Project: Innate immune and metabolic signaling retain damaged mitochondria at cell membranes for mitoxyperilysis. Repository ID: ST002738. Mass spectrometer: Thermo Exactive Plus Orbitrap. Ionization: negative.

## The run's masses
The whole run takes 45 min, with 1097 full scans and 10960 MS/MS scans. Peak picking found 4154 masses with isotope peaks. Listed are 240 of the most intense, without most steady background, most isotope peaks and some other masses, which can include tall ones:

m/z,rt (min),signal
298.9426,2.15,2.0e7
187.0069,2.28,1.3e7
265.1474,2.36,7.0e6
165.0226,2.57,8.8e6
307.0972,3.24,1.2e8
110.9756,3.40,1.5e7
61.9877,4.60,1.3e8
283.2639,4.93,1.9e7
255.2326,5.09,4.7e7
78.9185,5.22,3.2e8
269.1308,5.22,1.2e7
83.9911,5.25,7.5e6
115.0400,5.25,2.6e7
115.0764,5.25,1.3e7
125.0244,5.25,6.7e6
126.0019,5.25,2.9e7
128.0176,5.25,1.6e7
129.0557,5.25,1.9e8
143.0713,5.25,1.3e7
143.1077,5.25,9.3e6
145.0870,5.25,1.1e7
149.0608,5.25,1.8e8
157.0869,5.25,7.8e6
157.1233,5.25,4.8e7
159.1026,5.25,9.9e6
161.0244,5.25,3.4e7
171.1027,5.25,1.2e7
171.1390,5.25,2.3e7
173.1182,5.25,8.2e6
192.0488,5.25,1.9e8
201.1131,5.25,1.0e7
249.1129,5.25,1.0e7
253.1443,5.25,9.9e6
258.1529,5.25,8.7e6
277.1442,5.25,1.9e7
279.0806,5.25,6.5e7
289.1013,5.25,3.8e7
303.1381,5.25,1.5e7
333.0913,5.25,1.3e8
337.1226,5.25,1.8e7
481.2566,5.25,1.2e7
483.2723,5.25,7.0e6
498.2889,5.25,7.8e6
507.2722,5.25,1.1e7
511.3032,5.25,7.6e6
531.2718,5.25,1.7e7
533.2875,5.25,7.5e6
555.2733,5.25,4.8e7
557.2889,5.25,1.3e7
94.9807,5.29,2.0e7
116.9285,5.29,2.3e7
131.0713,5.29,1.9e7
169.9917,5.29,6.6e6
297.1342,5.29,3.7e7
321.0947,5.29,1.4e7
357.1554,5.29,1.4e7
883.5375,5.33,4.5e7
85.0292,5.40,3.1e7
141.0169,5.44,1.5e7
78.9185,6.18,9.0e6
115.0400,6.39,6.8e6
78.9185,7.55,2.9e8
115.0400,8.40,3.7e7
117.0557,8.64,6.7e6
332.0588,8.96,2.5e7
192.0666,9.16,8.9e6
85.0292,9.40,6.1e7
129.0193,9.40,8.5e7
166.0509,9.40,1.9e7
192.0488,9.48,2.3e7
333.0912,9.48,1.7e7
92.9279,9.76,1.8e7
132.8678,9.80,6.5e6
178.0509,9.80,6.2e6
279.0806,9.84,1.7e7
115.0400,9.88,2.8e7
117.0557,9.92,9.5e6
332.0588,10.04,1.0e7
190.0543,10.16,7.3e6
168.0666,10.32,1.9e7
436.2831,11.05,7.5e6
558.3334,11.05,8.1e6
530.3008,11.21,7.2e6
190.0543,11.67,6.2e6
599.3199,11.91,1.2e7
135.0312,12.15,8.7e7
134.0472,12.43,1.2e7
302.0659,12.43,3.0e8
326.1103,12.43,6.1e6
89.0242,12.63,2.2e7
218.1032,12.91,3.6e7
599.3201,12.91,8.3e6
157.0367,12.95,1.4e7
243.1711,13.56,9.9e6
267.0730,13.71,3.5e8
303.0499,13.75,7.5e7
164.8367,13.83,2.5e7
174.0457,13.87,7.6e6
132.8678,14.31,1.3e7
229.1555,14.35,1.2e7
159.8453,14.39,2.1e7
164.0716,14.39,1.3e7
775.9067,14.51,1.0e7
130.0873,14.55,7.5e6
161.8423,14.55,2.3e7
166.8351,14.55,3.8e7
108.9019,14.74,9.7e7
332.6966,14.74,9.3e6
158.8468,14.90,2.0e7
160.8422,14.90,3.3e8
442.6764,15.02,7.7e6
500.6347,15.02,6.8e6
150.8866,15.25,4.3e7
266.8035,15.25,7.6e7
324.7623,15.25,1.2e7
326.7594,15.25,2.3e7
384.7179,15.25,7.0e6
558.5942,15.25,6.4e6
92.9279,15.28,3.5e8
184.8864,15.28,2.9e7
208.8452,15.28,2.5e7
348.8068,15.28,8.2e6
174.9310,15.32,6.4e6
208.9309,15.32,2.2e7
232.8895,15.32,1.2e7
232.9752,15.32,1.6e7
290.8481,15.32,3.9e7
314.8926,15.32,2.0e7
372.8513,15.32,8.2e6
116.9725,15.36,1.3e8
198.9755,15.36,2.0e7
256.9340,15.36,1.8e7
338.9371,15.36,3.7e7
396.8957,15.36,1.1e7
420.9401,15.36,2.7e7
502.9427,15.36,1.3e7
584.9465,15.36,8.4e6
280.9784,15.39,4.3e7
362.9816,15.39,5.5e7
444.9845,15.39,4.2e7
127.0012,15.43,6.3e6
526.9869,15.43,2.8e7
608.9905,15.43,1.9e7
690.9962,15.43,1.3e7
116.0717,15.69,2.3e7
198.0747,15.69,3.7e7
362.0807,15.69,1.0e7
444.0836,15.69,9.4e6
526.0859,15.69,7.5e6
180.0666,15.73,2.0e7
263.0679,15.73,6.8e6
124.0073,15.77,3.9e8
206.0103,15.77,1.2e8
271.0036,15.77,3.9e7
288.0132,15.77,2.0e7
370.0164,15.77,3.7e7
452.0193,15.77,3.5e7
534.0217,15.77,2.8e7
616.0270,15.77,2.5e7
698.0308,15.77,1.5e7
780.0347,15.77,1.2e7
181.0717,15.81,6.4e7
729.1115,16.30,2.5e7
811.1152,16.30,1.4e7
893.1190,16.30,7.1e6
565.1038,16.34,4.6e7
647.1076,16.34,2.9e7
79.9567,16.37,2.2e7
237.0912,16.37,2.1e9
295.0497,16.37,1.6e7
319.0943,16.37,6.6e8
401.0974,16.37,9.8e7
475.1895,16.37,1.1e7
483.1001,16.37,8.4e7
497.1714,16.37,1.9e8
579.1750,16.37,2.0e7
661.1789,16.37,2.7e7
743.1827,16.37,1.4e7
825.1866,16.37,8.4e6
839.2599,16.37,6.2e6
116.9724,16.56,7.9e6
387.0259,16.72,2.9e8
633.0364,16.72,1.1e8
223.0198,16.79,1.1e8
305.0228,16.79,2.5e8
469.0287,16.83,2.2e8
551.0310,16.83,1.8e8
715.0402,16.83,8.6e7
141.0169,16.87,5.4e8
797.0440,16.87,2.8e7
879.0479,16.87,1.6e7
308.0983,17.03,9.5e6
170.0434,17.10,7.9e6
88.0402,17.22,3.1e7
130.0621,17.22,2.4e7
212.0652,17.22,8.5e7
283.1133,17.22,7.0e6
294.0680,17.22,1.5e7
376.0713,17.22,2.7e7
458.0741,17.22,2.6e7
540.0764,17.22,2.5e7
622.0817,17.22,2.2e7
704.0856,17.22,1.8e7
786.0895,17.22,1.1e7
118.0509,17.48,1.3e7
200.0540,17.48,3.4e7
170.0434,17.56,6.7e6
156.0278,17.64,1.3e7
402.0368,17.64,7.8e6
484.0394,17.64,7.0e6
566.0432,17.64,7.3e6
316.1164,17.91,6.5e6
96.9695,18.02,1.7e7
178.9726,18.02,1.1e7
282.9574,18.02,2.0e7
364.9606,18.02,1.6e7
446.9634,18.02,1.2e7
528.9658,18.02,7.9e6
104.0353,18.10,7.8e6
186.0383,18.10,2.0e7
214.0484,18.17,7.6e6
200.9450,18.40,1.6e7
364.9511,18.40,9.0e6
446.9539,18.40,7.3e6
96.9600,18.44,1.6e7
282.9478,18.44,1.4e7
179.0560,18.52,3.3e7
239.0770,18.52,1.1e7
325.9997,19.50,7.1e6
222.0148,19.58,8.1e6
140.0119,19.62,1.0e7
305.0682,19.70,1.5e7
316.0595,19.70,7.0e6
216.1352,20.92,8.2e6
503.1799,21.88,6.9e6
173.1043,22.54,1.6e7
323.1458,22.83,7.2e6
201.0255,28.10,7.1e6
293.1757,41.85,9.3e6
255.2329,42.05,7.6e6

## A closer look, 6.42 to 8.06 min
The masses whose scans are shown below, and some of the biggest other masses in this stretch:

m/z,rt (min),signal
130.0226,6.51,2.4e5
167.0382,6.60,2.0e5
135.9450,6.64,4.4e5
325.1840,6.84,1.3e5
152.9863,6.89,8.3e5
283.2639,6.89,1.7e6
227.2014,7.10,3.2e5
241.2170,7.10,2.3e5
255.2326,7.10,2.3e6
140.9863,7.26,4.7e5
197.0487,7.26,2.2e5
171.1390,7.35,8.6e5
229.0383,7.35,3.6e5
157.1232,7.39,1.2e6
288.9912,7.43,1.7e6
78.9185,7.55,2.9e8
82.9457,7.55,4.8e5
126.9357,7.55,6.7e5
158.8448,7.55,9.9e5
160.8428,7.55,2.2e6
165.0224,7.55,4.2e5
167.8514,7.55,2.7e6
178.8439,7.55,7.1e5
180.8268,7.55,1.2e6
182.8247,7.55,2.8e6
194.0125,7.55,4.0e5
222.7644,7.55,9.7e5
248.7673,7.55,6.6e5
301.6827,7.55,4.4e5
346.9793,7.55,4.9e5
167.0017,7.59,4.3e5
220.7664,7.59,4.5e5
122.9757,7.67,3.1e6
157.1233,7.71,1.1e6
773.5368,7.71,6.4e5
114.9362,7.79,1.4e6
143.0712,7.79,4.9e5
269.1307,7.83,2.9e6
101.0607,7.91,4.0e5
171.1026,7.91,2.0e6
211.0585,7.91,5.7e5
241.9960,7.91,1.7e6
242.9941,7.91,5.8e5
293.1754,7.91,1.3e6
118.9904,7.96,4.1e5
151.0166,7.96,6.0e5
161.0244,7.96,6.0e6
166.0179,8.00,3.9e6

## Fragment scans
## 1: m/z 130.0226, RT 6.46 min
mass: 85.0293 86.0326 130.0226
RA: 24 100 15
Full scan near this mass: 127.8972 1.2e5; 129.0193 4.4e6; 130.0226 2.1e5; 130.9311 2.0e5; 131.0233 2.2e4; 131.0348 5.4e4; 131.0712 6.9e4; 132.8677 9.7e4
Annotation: Ion formula C5H5O4-; adduct and structure open. The selected precursor is its M+1 isotope peak.

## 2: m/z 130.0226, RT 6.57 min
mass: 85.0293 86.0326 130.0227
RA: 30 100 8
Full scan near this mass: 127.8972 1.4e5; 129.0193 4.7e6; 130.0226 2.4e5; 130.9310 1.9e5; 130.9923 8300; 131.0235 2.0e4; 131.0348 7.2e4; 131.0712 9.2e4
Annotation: Ion formula C5H5O4-; adduct and structure open. The selected precursor is its M+1 isotope peak.

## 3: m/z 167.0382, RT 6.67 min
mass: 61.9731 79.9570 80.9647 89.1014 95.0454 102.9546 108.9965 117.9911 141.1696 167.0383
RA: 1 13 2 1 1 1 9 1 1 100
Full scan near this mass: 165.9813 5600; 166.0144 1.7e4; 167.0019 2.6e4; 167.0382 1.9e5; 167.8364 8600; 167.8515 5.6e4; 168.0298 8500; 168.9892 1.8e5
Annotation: C5H11O4S-; most likely C5H12O4S as [M-H]-. No structure assigned. Class: Organic sulfonic acids and derivatives.
Annotated peaks:
- 80.9647 = HO3S- loss of C5H10O
- 108.9965 = C2H5O3S- loss of C3H6O
- 167.0383 = precursor

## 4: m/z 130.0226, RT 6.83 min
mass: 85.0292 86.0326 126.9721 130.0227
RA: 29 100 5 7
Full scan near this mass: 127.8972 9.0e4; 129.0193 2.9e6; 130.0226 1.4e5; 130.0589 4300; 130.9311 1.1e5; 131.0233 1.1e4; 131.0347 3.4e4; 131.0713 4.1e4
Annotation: Ion formula C5H5O4-; adduct and structure open. The selected precursor is its M+1 isotope peak.

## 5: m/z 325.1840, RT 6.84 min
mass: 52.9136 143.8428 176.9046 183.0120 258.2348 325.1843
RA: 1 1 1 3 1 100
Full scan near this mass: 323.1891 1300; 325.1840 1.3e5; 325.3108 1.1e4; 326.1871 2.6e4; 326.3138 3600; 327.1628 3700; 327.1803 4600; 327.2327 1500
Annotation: Tentative composition C18H29O3S-.
Annotated peaks:
- 183.0120 = C8H7O3S-
- 325.1843 = precursor

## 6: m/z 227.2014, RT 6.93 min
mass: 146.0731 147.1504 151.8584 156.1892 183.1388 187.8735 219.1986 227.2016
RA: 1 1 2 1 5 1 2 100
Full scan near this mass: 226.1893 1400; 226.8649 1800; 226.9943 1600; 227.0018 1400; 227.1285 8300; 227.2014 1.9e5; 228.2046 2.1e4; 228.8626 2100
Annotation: C14H27O2-; most likely C14H28O2 as [M-H]-. No structure assigned.

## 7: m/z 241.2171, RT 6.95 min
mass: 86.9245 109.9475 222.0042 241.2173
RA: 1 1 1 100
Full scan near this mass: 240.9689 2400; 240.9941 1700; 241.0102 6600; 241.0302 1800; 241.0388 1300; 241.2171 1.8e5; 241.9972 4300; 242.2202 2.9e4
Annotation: Ion formula C15H29O2-; adduct and structure open.

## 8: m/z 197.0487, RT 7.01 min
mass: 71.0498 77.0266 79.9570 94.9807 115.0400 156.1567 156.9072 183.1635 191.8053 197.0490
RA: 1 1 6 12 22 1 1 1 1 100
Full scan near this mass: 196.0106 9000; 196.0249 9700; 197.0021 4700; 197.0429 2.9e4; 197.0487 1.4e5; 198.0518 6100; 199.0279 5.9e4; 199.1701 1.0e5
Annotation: C6H13O5S-; most likely C6H14O5S as [M-H]-. No structure assigned. This scan alone may not settle the call.
Annotated peaks:
- 71.0498 = C4H7O-
- 94.9807 = CH3O3S-
- 115.0400 = C5H7O3-
- 197.0490 = precursor

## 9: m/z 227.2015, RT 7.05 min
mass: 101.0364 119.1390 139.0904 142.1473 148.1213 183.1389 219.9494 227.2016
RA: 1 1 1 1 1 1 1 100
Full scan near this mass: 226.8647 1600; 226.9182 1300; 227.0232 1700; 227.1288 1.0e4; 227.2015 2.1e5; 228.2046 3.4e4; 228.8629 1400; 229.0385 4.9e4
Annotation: C14H27O2-; most likely C14H28O2 as [M-H]-. No structure assigned.

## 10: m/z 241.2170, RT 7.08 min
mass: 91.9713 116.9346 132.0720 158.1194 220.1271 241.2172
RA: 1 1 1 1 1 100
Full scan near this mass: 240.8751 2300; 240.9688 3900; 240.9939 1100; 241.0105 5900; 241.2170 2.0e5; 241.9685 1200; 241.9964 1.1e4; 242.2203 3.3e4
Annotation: Tentative composition C15H29O2-.

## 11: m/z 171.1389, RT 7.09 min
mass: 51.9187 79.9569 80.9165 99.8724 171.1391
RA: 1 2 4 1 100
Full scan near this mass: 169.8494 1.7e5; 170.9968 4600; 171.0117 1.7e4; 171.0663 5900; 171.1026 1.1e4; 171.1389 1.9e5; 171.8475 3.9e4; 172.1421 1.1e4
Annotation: Ion formula C10H19O2-; adduct and structure open.

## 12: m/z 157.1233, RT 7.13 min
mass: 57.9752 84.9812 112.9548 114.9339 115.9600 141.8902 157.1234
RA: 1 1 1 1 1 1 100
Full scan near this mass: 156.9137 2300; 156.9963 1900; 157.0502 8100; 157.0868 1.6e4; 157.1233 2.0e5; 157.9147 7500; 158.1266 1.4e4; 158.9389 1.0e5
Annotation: Ion formula C9H17O2-; adduct and structure open.

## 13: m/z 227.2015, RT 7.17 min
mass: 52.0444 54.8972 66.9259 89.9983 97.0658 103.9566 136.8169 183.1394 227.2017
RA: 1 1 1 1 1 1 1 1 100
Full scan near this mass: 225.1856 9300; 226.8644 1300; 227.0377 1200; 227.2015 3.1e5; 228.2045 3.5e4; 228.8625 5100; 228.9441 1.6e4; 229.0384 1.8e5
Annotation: C14H27O2-; most likely C14H28O2 as [M-H]-. No structure assigned.

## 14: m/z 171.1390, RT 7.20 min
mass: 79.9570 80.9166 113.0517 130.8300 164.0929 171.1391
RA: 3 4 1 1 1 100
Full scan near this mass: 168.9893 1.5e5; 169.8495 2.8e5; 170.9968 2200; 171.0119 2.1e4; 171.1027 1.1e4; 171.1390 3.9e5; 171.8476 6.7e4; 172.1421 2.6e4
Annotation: Ion formula C10H19O2-; adduct and structure open.

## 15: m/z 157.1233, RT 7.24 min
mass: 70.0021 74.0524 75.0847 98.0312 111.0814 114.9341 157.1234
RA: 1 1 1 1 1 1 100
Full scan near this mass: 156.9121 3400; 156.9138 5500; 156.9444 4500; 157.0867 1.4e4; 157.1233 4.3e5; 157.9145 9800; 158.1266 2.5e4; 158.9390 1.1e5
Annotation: C9H17O2-; most likely C9H18O2 as [M-H]-. No structure assigned.

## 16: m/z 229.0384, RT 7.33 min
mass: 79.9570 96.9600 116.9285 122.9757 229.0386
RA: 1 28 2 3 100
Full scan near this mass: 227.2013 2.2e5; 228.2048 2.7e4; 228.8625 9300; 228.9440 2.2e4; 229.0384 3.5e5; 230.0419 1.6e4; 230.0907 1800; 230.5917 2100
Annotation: Tentatively 2-[2-(2-hydroxyethoxy)ethoxy]ethyl hydrogen sulfate, O=S(=O)(O)OCCOCCOCCO or a related isomer (C6H14O7S, [M-H]-). Class: Organic sulfuric acids and derivatives.
Annotated peaks:
- 96.9600 = HO4S-
- 122.9757 = C2H3O4S-
- 229.0386 = precursor
Chance of each structure for C6H14O7S [M-H]-:
- 2-[2-(2-hydroxyethoxy)ethoxy]ethyl hydrogen sulfate, O=S(=O)(O)OCCOCCOCCO: 0.43
- something else: 0.57

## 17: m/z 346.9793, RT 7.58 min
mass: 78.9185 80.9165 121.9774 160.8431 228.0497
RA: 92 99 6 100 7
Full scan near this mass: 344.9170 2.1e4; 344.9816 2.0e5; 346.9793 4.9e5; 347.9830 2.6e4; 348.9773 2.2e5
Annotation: Reads as inorganic or metal-containing ion.

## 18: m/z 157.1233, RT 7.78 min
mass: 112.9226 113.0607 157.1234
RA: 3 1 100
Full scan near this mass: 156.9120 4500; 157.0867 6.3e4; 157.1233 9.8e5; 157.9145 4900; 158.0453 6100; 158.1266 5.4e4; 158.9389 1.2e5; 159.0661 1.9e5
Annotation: Tentative composition C9H17O2-.

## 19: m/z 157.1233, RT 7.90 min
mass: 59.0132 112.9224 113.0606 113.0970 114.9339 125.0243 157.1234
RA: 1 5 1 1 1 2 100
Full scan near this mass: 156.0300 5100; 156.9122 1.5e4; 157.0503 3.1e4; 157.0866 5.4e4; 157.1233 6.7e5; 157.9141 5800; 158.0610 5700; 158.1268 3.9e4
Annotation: C9H17O2-; most likely C9H18O2 as [M-H]-. No structure assigned.

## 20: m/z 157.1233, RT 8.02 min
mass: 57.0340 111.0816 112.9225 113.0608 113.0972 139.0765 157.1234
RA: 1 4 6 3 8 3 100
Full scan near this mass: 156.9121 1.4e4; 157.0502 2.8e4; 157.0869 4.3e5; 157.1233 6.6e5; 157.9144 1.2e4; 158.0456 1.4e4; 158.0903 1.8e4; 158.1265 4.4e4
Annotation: C9H17O2-; most likely C9H18O2 as [M-H]-. No structure assigned.
Annotated peaks:
- 57.0340 = C3H5O-
- 111.0816 = C7H11O- loss of C2H6O
- 113.0608 = C6H9O2- loss of C3H8
- 113.0972 = C7H13O- loss of C2H4O
- 157.1234 = precursor
Chance of each structure for C9H18O2 [M-H]-:
- Heptyl acetate, CCCCCCCOC(C)=O: 0.06
- 3,4,5-trimethylhexanoic acid, CC(C)C(C)C(C)CC(=O)O: 0.05
- 4-methyl-3-propan-2-ylpentanoic acid, CC(C)C(CC(=O)O)C(C)C: 0.05
- Perlargonic acid, CCCCCCCCC(=O)O: 0.04
- something else: 0.80

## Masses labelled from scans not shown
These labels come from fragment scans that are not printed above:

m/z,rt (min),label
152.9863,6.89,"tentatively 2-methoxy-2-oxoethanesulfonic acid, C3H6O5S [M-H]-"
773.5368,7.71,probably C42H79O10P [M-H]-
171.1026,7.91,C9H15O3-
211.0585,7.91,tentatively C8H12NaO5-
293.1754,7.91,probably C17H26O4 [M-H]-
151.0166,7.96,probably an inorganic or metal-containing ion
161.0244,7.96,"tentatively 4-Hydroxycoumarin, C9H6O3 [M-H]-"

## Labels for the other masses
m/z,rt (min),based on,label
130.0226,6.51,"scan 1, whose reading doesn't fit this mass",no label
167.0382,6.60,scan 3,probably C5H12O4S [M-H]-
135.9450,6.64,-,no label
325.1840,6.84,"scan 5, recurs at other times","tentatively C18H29O3S- (perhaps background, or a peak's tail)"
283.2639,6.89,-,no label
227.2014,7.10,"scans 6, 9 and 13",probably C14H28O2 [M-H]-
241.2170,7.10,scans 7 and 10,probably C15H29O2-
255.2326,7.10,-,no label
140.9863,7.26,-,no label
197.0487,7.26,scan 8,probably C6H14O5S [M-H]-
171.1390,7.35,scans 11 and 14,probably C10H19O2-
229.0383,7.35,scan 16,"tentatively 2-[2-(2-hydroxyethoxy)ethoxy]ethyl hydrogen sulfate or an isomer, C6H14O7S [M-H]-, usually a lab contaminant"
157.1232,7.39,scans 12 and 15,probably C9H18O2 [M-H]-
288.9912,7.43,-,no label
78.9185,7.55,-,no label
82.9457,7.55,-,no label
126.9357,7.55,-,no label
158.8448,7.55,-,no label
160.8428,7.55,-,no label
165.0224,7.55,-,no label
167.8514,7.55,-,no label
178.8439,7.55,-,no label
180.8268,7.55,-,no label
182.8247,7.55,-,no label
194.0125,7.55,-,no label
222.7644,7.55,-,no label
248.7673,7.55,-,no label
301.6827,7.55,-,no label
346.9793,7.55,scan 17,probably an inorganic or metal-containing ion
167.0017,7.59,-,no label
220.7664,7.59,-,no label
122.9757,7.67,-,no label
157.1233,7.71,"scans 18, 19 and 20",probably C9H18O2 [M-H]-
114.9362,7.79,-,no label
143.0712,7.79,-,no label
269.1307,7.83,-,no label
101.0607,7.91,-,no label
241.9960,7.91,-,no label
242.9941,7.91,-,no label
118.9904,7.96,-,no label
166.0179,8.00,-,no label